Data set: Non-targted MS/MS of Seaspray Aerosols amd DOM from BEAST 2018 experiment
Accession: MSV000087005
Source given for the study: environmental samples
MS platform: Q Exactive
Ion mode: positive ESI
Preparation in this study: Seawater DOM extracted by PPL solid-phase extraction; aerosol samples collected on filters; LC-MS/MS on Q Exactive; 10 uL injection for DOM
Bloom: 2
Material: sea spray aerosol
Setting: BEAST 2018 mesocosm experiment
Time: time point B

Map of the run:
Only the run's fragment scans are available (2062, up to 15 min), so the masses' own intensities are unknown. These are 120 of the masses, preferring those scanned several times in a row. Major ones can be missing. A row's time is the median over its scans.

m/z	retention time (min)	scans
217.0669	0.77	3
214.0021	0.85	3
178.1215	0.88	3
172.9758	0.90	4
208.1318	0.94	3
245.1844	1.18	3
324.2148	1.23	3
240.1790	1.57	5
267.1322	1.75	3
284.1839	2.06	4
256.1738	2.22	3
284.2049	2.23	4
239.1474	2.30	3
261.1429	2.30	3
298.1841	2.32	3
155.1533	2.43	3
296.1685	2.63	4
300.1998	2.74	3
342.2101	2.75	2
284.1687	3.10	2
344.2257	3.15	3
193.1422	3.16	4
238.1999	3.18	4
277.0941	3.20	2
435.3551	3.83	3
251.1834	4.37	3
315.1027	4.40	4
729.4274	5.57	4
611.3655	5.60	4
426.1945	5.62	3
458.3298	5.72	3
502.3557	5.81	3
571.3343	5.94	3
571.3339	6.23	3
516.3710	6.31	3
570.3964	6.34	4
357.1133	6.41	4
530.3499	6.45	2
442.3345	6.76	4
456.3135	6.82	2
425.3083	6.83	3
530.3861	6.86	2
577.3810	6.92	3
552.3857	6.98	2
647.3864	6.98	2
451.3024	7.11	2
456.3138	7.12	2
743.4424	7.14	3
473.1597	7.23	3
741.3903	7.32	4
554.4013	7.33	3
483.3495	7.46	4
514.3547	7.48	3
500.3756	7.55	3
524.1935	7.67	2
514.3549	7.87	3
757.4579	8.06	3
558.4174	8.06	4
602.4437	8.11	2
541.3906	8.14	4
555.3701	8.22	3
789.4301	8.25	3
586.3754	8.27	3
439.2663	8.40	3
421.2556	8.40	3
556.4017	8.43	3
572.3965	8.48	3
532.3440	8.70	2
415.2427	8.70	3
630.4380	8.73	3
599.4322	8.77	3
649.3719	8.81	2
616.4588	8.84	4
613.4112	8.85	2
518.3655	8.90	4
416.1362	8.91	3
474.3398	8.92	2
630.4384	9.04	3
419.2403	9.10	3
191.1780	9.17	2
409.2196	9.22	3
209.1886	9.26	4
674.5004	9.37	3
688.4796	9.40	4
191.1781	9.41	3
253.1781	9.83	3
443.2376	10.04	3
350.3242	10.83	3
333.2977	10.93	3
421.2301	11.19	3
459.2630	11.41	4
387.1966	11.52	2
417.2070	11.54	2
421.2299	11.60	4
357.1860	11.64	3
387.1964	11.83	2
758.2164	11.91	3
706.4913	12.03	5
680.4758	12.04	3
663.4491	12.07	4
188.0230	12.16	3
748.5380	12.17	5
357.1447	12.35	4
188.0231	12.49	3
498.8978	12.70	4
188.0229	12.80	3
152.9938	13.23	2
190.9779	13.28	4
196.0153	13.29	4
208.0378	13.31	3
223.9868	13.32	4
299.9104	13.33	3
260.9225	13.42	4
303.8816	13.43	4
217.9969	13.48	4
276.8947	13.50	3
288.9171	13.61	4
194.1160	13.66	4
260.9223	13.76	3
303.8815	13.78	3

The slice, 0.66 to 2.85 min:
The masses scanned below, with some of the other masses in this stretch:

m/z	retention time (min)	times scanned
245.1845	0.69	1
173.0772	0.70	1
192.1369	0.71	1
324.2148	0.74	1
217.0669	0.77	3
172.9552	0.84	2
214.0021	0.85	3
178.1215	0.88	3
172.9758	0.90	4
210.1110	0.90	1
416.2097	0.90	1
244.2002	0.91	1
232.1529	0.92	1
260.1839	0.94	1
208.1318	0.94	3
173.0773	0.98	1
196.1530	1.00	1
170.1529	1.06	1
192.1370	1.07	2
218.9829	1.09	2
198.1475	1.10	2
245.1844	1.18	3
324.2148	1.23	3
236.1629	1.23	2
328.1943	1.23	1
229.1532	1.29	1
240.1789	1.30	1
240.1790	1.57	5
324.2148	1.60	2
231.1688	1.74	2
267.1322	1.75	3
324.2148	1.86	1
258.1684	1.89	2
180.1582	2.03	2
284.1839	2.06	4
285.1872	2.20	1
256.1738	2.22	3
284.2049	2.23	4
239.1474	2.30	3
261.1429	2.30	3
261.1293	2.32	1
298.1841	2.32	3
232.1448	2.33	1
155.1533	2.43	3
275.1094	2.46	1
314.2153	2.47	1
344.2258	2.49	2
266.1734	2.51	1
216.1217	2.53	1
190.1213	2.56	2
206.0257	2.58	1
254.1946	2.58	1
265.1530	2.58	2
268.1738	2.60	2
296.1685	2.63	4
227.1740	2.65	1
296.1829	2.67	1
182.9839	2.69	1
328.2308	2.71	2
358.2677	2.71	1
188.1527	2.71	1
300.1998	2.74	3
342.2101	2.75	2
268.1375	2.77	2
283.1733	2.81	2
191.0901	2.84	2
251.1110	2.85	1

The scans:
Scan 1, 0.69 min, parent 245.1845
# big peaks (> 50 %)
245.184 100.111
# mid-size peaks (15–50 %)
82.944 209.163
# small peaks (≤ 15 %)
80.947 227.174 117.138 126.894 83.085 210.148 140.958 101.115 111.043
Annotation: Ion C12H25N2O3+, likely [M+H]+ of C12H24N2O3; structure open. (p = 0.95).
Peak formulas, by exact mass: 83.085: C6H11+; 100.111: C6H14N+; 117.138: C6H17N2+; 209.163: C12H21N2O+ loss of 2 H2O; 210.148: C12H20NO2+ loss of H2O + NH3; 227.174: C12H23N2O2+ loss of H2O; 245.184: C12H25N2O3+ precursor
Chance of each structure for C12H24N2O3 [M+H]+: 6-(6-aminohexylamino)-6-oxohexanoic acid, NCCCCCCNC(=O)CCCCC(=O)O (in silico): 0.22; not listed: 0.78

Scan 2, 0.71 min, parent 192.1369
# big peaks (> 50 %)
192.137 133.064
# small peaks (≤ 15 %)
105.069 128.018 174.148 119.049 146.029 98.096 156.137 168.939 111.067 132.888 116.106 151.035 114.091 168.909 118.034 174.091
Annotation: The ion is C12H18NO+. (p = 1.00).
Peak formulas, by exact mass: 98.096: C6H12N+ loss of C6H6O; 105.069: C8H9+ loss of C4H9NO; 119.049: C8H7O+ loss of C4H11N; 133.064: C9H9O+ loss of C3H9N; 192.137: C12H18NO+ precursor
Chance of each structure for C12H18NO [M]+: (4-acetylphenyl)methyl-trimethylazanium, CC(=O)c1ccc(C[N+](C)(C)C)cc1: 0.46; trimethyl-(2-oxo-3-phenylpropyl)azanium, C[N+](C)(C)CC(=O)Cc1ccccc1: 0.06; trimethyl-(2-oxo-1-phenylpropyl)azanium, CC(=O)C(c1ccccc1)[N+](C)(C)C: 0.05; not listed: 0.43

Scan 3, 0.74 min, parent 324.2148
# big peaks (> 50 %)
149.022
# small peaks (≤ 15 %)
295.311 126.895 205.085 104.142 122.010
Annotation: The ion is C18H30NO4+. (p = 0.99).
Peak formulas, by exact mass: 149.022: C8H5O3+
Chance of each structure for C18H26O4 [M+NH4]+: Dipentyl phthalate, CCCCCOC(=O)c1ccccc1C(=O)OCCCCC: 0.10; not listed: 0.90

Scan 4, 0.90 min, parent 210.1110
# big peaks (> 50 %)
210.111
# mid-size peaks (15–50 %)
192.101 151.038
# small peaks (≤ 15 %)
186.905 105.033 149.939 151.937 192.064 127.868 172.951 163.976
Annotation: The ion is C11H16NO3+. (p = 1.00).
Peak formulas, by exact mass: 105.033: C7H5O+; 151.038: C8H7O3+ loss of C3H9N; 192.101: C11H14NO2+ loss of H2O; 210.111: C11H16NO3+ precursor

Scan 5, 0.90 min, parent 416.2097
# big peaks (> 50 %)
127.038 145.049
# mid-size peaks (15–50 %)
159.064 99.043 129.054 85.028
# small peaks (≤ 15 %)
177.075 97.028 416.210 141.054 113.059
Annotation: Ion C16H34NO11+, likely [M+NH4]+ of C16H30O11; structure open. (p = 0.98).
Peak formulas, by exact mass: 85.028: C4H5O2+; 97.028: C5H5O2+; 99.043: C5H7O2+; 113.059: C6H9O2+; 127.038: C6H7O3+; 129.054: C6H9O3+; 141.054: C7H9O3+; 145.049: C6H9O4+; 159.064: C7H11O4+; 177.075: C7H13O5+; 416.210: C16H34NO11+ precursor

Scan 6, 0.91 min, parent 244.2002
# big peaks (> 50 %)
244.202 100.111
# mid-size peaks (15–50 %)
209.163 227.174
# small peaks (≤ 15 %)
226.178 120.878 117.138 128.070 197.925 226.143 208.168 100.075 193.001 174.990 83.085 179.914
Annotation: Ion C12H26N3O2+, likely [M+H]+ of C12H25N3O2; structure open. (p = 0.95).
Peak formulas, by exact mass: 100.075: C5H10NO+; 100.111: C6H14N+; 117.138: C6H17N2+; 128.070: C6H10NO2+; 209.163: C12H21N2O+ loss of H2O + NH3; 227.174: C12H23N2O2+ loss of NH3; 244.202: C12H26N3O2+ precursor
Chance of each structure for C12H25N3O2 [M+H]+: N'-(6-aminohexyl)hexanediamide, NCCCCCCNC(=O)CCCCC(N)=O: 0.36; not listed: 0.64

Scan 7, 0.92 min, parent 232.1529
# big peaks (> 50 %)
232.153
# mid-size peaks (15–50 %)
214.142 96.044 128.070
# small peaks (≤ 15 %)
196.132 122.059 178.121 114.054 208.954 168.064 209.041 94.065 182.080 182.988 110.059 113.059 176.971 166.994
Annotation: The ion is C11H22NO4+. (p = 0.99).
Peak formulas, by exact mass: 94.065: C6H8N+; 96.044: C5H6NO+; 110.059: C6H8NO+; 113.059: C6H9O2+; 114.054: C5H8NO2+; 122.059: C7H8NO+; 128.070: C6H10NO2+; 178.121: C11H16NO+ loss of 3 H2O; 196.132: C11H18NO2+ loss of 2 H2O; 214.142: C11H20NO3+ loss of H2O; 232.153: C11H22NO4+ precursor

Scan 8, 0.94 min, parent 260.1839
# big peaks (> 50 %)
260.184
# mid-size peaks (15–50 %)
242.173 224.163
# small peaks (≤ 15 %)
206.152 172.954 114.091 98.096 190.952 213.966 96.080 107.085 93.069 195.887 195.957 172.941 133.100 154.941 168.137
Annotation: The ion is C13H26NO4+. (p = 1.00).
Peak formulas, by exact mass: 96.080: C6H10N+; 98.096: C6H12N+; 107.085: C8H11+; 114.091: C6H12NO+; 206.152: C13H20NO+ loss of 3 H2O; 224.163: C13H22NO2+ loss of 2 H2O; 242.173: C13H24NO3+ loss of H2O; 260.184: C13H26NO4+ precursor

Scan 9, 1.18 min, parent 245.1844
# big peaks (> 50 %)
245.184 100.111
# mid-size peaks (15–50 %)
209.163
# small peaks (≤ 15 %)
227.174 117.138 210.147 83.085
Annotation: Ion C12H25N2O3+, likely [M+H]+ of C12H24N2O3; structure open. (p = 0.99).
Peak formulas, by exact mass: 83.085: C6H11+; 100.111: C6H14N+; 117.138: C6H17N2+; 209.163: C12H21N2O+ loss of 2 H2O; 210.147: C12H20NO2+ loss of H2O + NH3; 227.174: C12H23N2O2+ loss of H2O; 245.184: C12H25N2O3+ precursor
Chance of each structure for C12H24N2O3 [M+H]+: 6-(6-aminohexylamino)-6-oxohexanoic acid, NCCCCCCNC(=O)CCCCC(=O)O (in silico): 0.22; not listed: 0.78

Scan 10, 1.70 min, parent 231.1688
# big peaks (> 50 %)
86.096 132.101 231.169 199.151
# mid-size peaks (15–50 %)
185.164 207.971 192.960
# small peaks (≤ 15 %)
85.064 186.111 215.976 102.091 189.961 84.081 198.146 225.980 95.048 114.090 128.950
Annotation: Ion C11H23N2O3+, likely [M+H]+ of C11H22N2O3; structure open. (p = 0.96).
Peak formulas, by exact mass: 84.081: C5H10N+; 85.064: C5H9O+; 86.096: C5H12N+; 95.048: C6H7O+; 102.091: C5H12NO+; 114.090: C6H12NO+; 132.101: C6H14NO2+ loss of C5H9NO; 185.164: C10H21N2O+ loss of CH2O2; 186.111: C9H16NO3+ loss of C2H7N; 231.169: C11H23N2O3+ precursor

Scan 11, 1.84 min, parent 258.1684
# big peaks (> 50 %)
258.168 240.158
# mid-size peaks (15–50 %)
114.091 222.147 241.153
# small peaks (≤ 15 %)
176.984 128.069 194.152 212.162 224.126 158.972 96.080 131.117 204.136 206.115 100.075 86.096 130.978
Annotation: The ion is C13H24NO4+. (p = 0.95).
Peak formulas, by exact mass: 96.080: C6H10N+; 100.075: C5H10NO+; 114.091: C6H12NO+; 128.069: C6H10NO2+; 194.152: C12H20NO+ loss of CH2O2 + H2O; 204.136: C13H18NO+ loss of 3 H2O; 206.115: C12H16NO2+; 212.162: C12H22NO2+ loss of CH2O2; 222.147: C13H20NO2+ loss of 2 H2O; 224.126: C12H18NO3+; 240.158: C13H22NO3+ loss of H2O; 258.168: C13H24NO4+ precursor

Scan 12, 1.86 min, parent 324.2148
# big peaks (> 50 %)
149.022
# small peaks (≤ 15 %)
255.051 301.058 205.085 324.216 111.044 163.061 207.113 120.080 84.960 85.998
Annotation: The ion is C18H30NO4+. (p = 0.97). Likely class: Benzene and substituted derivatives.
Peak formulas, by exact mass: 111.044: C6H7O2+; 149.022: C8H5O3+; 324.216: C18H30NO4+ precursor

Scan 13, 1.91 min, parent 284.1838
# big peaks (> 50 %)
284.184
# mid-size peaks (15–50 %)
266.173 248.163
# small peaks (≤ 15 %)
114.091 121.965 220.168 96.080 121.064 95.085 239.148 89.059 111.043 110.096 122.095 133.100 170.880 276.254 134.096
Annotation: The ion is C15H26NO4+. (p = 1.00).
Peak formulas, by exact mass: 95.085: C7H11+; 96.080: C6H10N+; 114.091: C6H12NO+; 121.064: C8H9O+; 220.168: C14H22NO+ loss of CH2O2 + H2O; 248.163: C15H22NO2+ loss of 2 H2O; 266.173: C15H24NO3+ loss of H2O; 284.184: C15H26NO4+ precursor

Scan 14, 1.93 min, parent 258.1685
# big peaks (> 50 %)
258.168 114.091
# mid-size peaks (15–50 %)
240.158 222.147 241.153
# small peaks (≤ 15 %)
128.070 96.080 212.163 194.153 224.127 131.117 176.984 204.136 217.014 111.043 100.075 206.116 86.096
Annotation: The ion is C13H24NO4+. (p = 0.95).
Peak formulas, by exact mass: 96.080: C6H10N+; 100.075: C5H10NO+; 111.043: C6H7O2+; 114.091: C6H12NO+; 128.070: C6H10NO2+; 194.153: C12H20NO+ loss of CH2O2 + H2O; 204.136: C13H18NO+ loss of 3 H2O; 206.116: C12H16NO2+; 212.163: C12H22NO2+ loss of CH2O2; 222.147: C13H20NO2+ loss of 2 H2O; 224.127: C12H18NO3+; 240.158: C13H22NO3+ loss of H2O; 258.168: C13H24NO4+ precursor

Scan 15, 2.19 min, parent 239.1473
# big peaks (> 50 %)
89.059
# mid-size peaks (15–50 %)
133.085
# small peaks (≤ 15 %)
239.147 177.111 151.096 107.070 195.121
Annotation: The ion is C10H23O6+. Possibly formed in the source. (p = 1.00).
Peak formulas, by exact mass: 89.059: C4H9O2+; 133.085: C6H13O3+; 177.111: C8H17O4+ loss of C2H6O2; 239.147: C10H23O6+ precursor

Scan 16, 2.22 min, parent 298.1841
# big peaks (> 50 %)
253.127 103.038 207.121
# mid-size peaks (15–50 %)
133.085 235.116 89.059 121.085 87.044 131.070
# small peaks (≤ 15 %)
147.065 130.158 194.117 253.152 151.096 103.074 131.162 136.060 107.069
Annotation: Ion C12H28NO7+, likely [M+NH4]+ of C12H24O7; structure open. (p = 0.97).
Peak formulas, by exact mass: 87.044: C4H7O2+; 89.059: C4H9O2+; 103.038: C4H7O3+; 103.074: C5H11O2+; 107.069: C4H11O3+; 121.085: C5H13O3+; 131.070: C6H11O3+; 133.085: C6H13O3+; 147.065: C6H11O4+; 151.096: C6H15O4+; 194.117: C11H16NO2+; 207.121: C9H19O5+ loss of C3H9NO2; 235.116: C10H19O6+; 253.127: C10H21O7+ loss of C2H7N
Chance of each structure for C12H24O7 [M+NH4]+: CCOC(=O)COCCOCCOCCOCCO: 0.48; not listed: 0.52

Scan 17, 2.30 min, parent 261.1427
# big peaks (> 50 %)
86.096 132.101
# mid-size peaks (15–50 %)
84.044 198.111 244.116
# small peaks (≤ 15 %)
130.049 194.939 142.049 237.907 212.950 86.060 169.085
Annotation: gamma-Glutamylleucine, C11H20N2O5, [M+H]+, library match (level 2). SMILES CC(C)CC(NC(=O)CCC(N)C(=O)O)C(=O)O Regioisomers cannot be ruled out by MS2.
Peak formulas, by exact mass: 84.044: C4H6NO+; 86.060: C4H8NO+; 86.096: C5H12N+; 130.049: C5H8NO3+; 132.101: C6H14NO2+; 142.049: C6H8NO3+; 169.085: C9H13O3+ loss of C2H8N2O2; 198.111: C10H16NO3+ loss of CH5NO2; 244.116: C11H18NO5+ loss of NH3

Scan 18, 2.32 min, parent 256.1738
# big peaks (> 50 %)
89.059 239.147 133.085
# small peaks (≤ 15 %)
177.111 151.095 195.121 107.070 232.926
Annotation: [M+NH4]+ of C10H22O6. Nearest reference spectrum pentaethylene glycol, OCCOCCOCCOCCOCCO; the fit is partial, so an isomer is as likely.
Peak formulas, by exact mass: 89.059: C4H9O2+; 133.085: C6H13O3+; 177.111: C8H17O4+; 239.147: C10H23O6+ loss of NH3

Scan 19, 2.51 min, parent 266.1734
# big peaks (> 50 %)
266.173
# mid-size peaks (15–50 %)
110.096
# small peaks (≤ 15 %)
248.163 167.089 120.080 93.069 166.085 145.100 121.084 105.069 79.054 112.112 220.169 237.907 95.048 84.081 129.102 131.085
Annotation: The ion is C15H24NO3+. (p = 1.00).
Peak formulas, by exact mass: 79.054: C6H7+; 93.069: C7H9+; 105.069: C8H9+; 110.096: C7H12N+; 112.112: C7H14N+; 120.080: C8H10N+; 145.100: C11H13+; 166.085: C9H12NO2+; 220.169: C14H22NO+ loss of CH2O2; 248.163: C15H22NO2+ loss of H2O; 266.173: C15H24NO3+ precursor

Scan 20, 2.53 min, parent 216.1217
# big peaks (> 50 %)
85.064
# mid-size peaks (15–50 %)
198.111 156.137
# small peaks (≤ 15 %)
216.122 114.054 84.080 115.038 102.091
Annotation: Ion C10H18NO4+, likely [M+H]+ of C10H17NO4; structure open. (p = 0.99).
Peak formulas, by exact mass: 85.064: C5H9O+; 198.111: C10H16NO3+ loss of H2O; 216.122: C10H18NO4+ precursor
Chance of each structure for C10H17NO4 [M+H]+: CC(=O)CCCNC(=O)CCCC(=O)O (in silico): 0.08; CC(=O)CCCC(=O)NCCCC(=O)O (in silico): 0.04; not listed: 0.88

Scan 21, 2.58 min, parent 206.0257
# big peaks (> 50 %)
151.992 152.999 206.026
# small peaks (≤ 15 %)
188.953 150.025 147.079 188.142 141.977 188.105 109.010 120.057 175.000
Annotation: Ranked ion formulas (unconfirmed): C10H8NO2S+ 0.91.

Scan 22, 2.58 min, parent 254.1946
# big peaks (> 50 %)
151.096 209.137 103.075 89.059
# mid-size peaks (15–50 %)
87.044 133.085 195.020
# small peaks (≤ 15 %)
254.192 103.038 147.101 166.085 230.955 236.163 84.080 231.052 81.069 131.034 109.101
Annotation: Ion formula probably C11H28NO5+. (p = 0.69). Likely class: Organooxygen compounds.
Peak formulas, by exact mass: 81.069: C6H9+; 87.044: C4H7O2+; 89.059: C4H9O2+; 103.038: C4H7O3+; 103.075: C5H11O2+; 109.101: C8H13+; 133.085: C6H13O3+; 151.096: C6H15O4+; 209.137: C9H21O5+ loss of C2H7N; 254.192: C11H28NO5+ precursor

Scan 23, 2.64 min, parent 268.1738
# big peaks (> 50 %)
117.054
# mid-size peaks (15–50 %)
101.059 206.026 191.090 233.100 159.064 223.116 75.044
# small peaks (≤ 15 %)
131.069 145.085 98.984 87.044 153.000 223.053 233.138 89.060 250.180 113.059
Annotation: Ion C11H26NO6+, likely [M+NH4]+ of C11H22O6; structure open. (p = 0.78).
Peak formulas, by exact mass: 75.044: C3H7O2+; 87.044: C4H7O2+; 101.059: C5H9O2+; 117.054: C5H9O3+; 131.069: C6H11O3+; 145.085: C7H13O3+; 191.090: C8H15O5+; 223.116: C9H19O6+ loss of C2H7N

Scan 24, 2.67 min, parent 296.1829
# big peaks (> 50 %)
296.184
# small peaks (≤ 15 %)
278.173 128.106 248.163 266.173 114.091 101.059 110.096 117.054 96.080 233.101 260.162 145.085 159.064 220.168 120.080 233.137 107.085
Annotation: Level 4: C16H26NO4+.
Peak formulas, by exact mass: 96.080: C6H10N+; 101.059: C5H9O2+; 107.085: C8H11+; 110.096: C7H12N+; 114.091: C6H12NO+; 117.054: C5H9O3+; 120.080: C8H10N+; 128.106: C7H14NO+; 145.085: C7H13O3+; 159.064: C7H11O4+; 220.168: C14H22NO+ loss of C2H4O3; 248.163: C15H22NO2+ loss of CH4O2; 260.162: C16H22NO2+ loss of 2 H2O; 266.173: C15H24NO3+ loss of CH2O; 278.173: C16H24NO3+ loss of H2O; 296.184: C16H26NO4+ precursor

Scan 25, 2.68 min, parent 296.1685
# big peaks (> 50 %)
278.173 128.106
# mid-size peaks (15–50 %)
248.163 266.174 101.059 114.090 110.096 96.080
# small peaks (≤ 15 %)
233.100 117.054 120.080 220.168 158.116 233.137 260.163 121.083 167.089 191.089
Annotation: The ion is C12H26NO7+. This scan alone may not settle the call. (p = 0.92).
Peak formulas, by exact mass: 101.059: C5H9O2+; 117.054: C5H9O3+; 158.116: C8H16NO2+; 191.089: C8H15O5+; 233.100: C10H17O6+; 233.137: C11H21O5+ loss of CH5NO2

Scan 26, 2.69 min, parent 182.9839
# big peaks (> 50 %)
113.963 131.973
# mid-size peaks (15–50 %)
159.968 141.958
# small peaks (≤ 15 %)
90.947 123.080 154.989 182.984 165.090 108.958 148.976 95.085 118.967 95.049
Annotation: Likely iron adduct ion: FeC5H7N2O2+. This scan alone may not settle the call. (p = 0.92)

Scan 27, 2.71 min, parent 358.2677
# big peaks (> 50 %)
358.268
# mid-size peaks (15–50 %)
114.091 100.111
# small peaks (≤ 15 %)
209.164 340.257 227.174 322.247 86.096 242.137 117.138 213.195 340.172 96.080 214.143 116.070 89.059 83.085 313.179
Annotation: Ion C18H36N3O4+, likely [M+H]+ of C18H35N3O4; structure open. (p = 0.96). Likely class: Fatty Acyls.
Peak formulas, by exact mass: 86.096: C5H12N+; 100.111: C6H14N+; 114.091: C6H12NO+; 117.138: C6H17N2+; 209.164: C12H21N2O+; 213.195: C12H25N2O+; 227.174: C12H23N2O2+; 242.137: C12H20NO4+; 322.247: C18H32N3O2+ loss of 2 H2O; 340.257: C18H34N3O3+ loss of H2O; 358.268: C18H36N3O4+ precursor
Chance of each structure for C18H35N3O4 [M+H]+: 6-[6-(6-aminohexanoylamino)hexanoylamino]hexanoic acid, NCCCCCC(=O)NCCCCCC(=O)NCCCCCC(=O)O: 0.06; NCCCCCCNC(=O)CCCCC(=O)NCCCCCC(=O)O (in silico): 0.05; not listed: 0.89

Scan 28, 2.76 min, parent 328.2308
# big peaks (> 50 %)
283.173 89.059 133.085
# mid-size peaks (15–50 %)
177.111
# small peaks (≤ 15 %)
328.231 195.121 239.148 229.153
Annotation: Tentatively CCOCCOCCOCCOCCOCCOCCO (C14H30O7, [M+NH4]+). (p = 0.63). Likely class: Organooxygen compounds.
Peak formulas, by exact mass: 89.059: C4H9O2+; 133.085: C6H13O3+; 177.111: C8H17O4+; 195.121: C8H19O5+; 239.148: C10H23O6+ loss of C4H11NO; 283.173: C12H27O7+ loss of C2H7N; 328.231: C14H34NO7+ precursor
Chance of each structure for C14H30O7 [M+NH4]+: CCOCCOCCOCCOCCOCCOCCO: 0.63; not listed: 0.37

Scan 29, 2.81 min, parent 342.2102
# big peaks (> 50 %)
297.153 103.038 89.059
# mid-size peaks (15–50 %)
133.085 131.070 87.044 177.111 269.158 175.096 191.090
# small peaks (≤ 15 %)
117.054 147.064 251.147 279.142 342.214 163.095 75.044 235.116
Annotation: Tentatively CCOC(=O)COCCOCCOCCOCCOCCO or a related isomer (C14H28O8, [M+NH4]+). (p = 0.51).
Peak formulas, by exact mass: 75.044: C3H7O2+; 87.044: C4H7O2+; 89.059: C4H9O2+; 103.038: C4H7O3+; 117.054: C5H9O3+; 131.070: C6H11O3+; 133.085: C6H13O3+; 147.064: C6H11O4+; 163.095: C7H15O4+; 175.096: C8H15O4+; 177.111: C8H17O4+; 251.147: C11H23O6+ loss of C3H9NO2; 269.158: C11H25O7+ loss of C3H7NO; 279.142: C12H23O7+; 297.153: C12H25O8+ loss of C2H7N; 342.214: C14H32NO8+ precursor
Chance of each structure for C14H28O8 [M+NH4]+: CCOC(=O)COCCOCCOCCOCCOCCO: 0.42; not listed: 0.58

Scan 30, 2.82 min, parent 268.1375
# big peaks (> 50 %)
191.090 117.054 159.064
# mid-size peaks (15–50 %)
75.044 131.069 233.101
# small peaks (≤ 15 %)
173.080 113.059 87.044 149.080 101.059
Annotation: Ion C10H22NO7+, likely [M+NH4]+ of C10H18O7; structure open. (p = 1.00).
Peak formulas, by exact mass: 75.044: C3H7O2+; 87.044: C4H7O2+; 113.059: C6H9O2+; 117.054: C5H9O3+; 131.069: C6H11O3+; 149.080: C6H13O4+; 159.064: C7H11O4+; 173.080: C8H13O4+; 191.090: C8H15O5+ loss of C2H7NO2; 233.101: C10H17O6+ loss of H2O + NH3
Chance of each structure for C10H18O7 [M+NH4]+: CC(=O)OCC(CO)OC(CO)COC(C)=O: 0.16; [2-acetyloxy-3-(2,3-dihydroxypropoxy)propyl] acetate, CC(=O)OCC(COCC(O)CO)OC(C)=O: 0.09; [3-(3-acetyloxy-2-hydroxypropoxy)-2-hydroxypropyl] acetate, CC(=O)OCC(O)COCC(O)COC(C)=O: 0.05; CC(=O)OCC(COC(CO)CO)OC(C)=O (in silico): 0.04; [3-(2-acetyloxy-3-hydroxypropoxy)-2-hydroxypropyl] acetate, CC(=O)OCC(O)COCC(CO)OC(C)=O: 0.04; not listed: 0.62

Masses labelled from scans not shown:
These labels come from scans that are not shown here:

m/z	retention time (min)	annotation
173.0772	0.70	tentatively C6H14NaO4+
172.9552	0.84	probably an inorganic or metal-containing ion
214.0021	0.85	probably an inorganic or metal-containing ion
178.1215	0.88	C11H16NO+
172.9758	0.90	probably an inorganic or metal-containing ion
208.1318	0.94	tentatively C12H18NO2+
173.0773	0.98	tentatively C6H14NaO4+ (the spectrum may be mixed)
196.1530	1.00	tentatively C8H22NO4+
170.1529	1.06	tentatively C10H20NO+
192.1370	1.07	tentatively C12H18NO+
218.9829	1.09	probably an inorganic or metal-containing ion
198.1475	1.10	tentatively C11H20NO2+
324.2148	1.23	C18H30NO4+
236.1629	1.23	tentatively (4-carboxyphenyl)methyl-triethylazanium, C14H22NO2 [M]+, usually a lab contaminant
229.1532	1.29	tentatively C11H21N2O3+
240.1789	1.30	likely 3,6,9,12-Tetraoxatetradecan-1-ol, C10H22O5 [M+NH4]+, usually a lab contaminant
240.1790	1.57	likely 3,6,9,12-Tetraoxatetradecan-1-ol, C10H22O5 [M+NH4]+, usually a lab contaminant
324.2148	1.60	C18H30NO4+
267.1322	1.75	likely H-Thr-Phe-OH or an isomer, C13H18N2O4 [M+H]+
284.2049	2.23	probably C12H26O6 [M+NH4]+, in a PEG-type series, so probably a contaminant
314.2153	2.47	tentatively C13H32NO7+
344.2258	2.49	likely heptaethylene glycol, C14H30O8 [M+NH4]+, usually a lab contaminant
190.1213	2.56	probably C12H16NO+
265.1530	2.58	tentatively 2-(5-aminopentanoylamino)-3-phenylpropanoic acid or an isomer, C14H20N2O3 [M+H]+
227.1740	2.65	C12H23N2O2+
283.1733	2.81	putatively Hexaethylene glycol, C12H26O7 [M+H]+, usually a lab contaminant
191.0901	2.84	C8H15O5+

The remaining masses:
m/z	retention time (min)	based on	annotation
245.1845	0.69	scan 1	probably C12H24N2O3 [M+H]+
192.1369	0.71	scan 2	C12H18NO+
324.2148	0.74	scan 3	C18H30NO4+
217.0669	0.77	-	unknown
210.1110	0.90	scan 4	C11H16NO3+
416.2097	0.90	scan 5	probably C16H30O11 [M+NH4]+
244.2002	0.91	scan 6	probably C12H25N3O2 [M+H]+
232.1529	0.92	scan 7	C11H22NO4+
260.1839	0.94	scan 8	C13H26NO4+
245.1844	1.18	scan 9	probably C12H24N2O3 [M+H]+
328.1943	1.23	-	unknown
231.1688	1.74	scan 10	probably C11H22N2O3 [M+H]+
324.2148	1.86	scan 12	C18H30NO4+
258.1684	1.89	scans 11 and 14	C13H24NO4+
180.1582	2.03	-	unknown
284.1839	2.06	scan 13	C15H26NO4+
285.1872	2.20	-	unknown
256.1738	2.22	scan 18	tentatively pentaethylene glycol or an isomer, C10H22O6 [M+NH4]+, usually a lab contaminant
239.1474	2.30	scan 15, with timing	probably [M+H]+ of the molecule that gives 256.1738 (tentatively pentaethylene glycol or an isomer), usually a lab contaminant
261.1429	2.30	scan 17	putatively gamma-Glutamylleucine or an isomer, C11H20N2O5 [M+H]+
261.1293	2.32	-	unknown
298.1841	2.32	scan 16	probably C12H24O7 [M+NH4]+, in a PEG-type series, so probably a contaminant
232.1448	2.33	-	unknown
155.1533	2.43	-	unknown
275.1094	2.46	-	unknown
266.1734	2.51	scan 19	C15H24NO3+
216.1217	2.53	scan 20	probably C10H17NO4 [M+H]+
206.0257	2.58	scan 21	unknown
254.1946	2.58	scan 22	tentatively C11H28NO5+
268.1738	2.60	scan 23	probably C11H22O6 [M+NH4]+
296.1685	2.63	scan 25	probably C12H26NO7+
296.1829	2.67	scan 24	C16H26NO4+
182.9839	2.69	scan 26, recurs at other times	probably an iron adduct ion (perhaps background, or a peak's tail)
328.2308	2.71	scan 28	tentatively CCOCCOCCOCCOCCOCCOCCO, C14H30O7 [M+NH4]+, usually a lab contaminant
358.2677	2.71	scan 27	probably C18H35N3O4 [M+H]+
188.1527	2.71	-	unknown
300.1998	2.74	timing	probably [M+NH4]+ of the molecule that gives 283.1733 (putatively Hexaethylene glycol), usually a lab contaminant
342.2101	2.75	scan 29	tentatively CCOC(=O)COCCOCCOCCOCCOCCO or an isomer, C14H28O8 [M+NH4]+, usually a lab contaminant
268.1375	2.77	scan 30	probably C10H18O7 [M+NH4]+
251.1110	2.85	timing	probably [M+H]+ of the molecule that gives 268.1375 (C10H18O7)

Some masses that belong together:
- At 2.22 min, 2 masses probably come from one molecule, tentatively pentaethylene glycol or an isomer (C10H22O6), usually a lab contaminant: 256.1738 [M+NH4]+ and 239.1474 [M+H]+.
- At 2.77 min, 2 masses probably come from one molecule, C10H18O7: 268.1375 [M+NH4]+ and 251.1110 [M+H]+.
- At 2.81 min, 2 masses probably come from one molecule, putatively Hexaethylene glycol (C12H26O7), usually a lab contaminant: 283.1733 [M+H]+ and 300.1998 [M+NH4]+.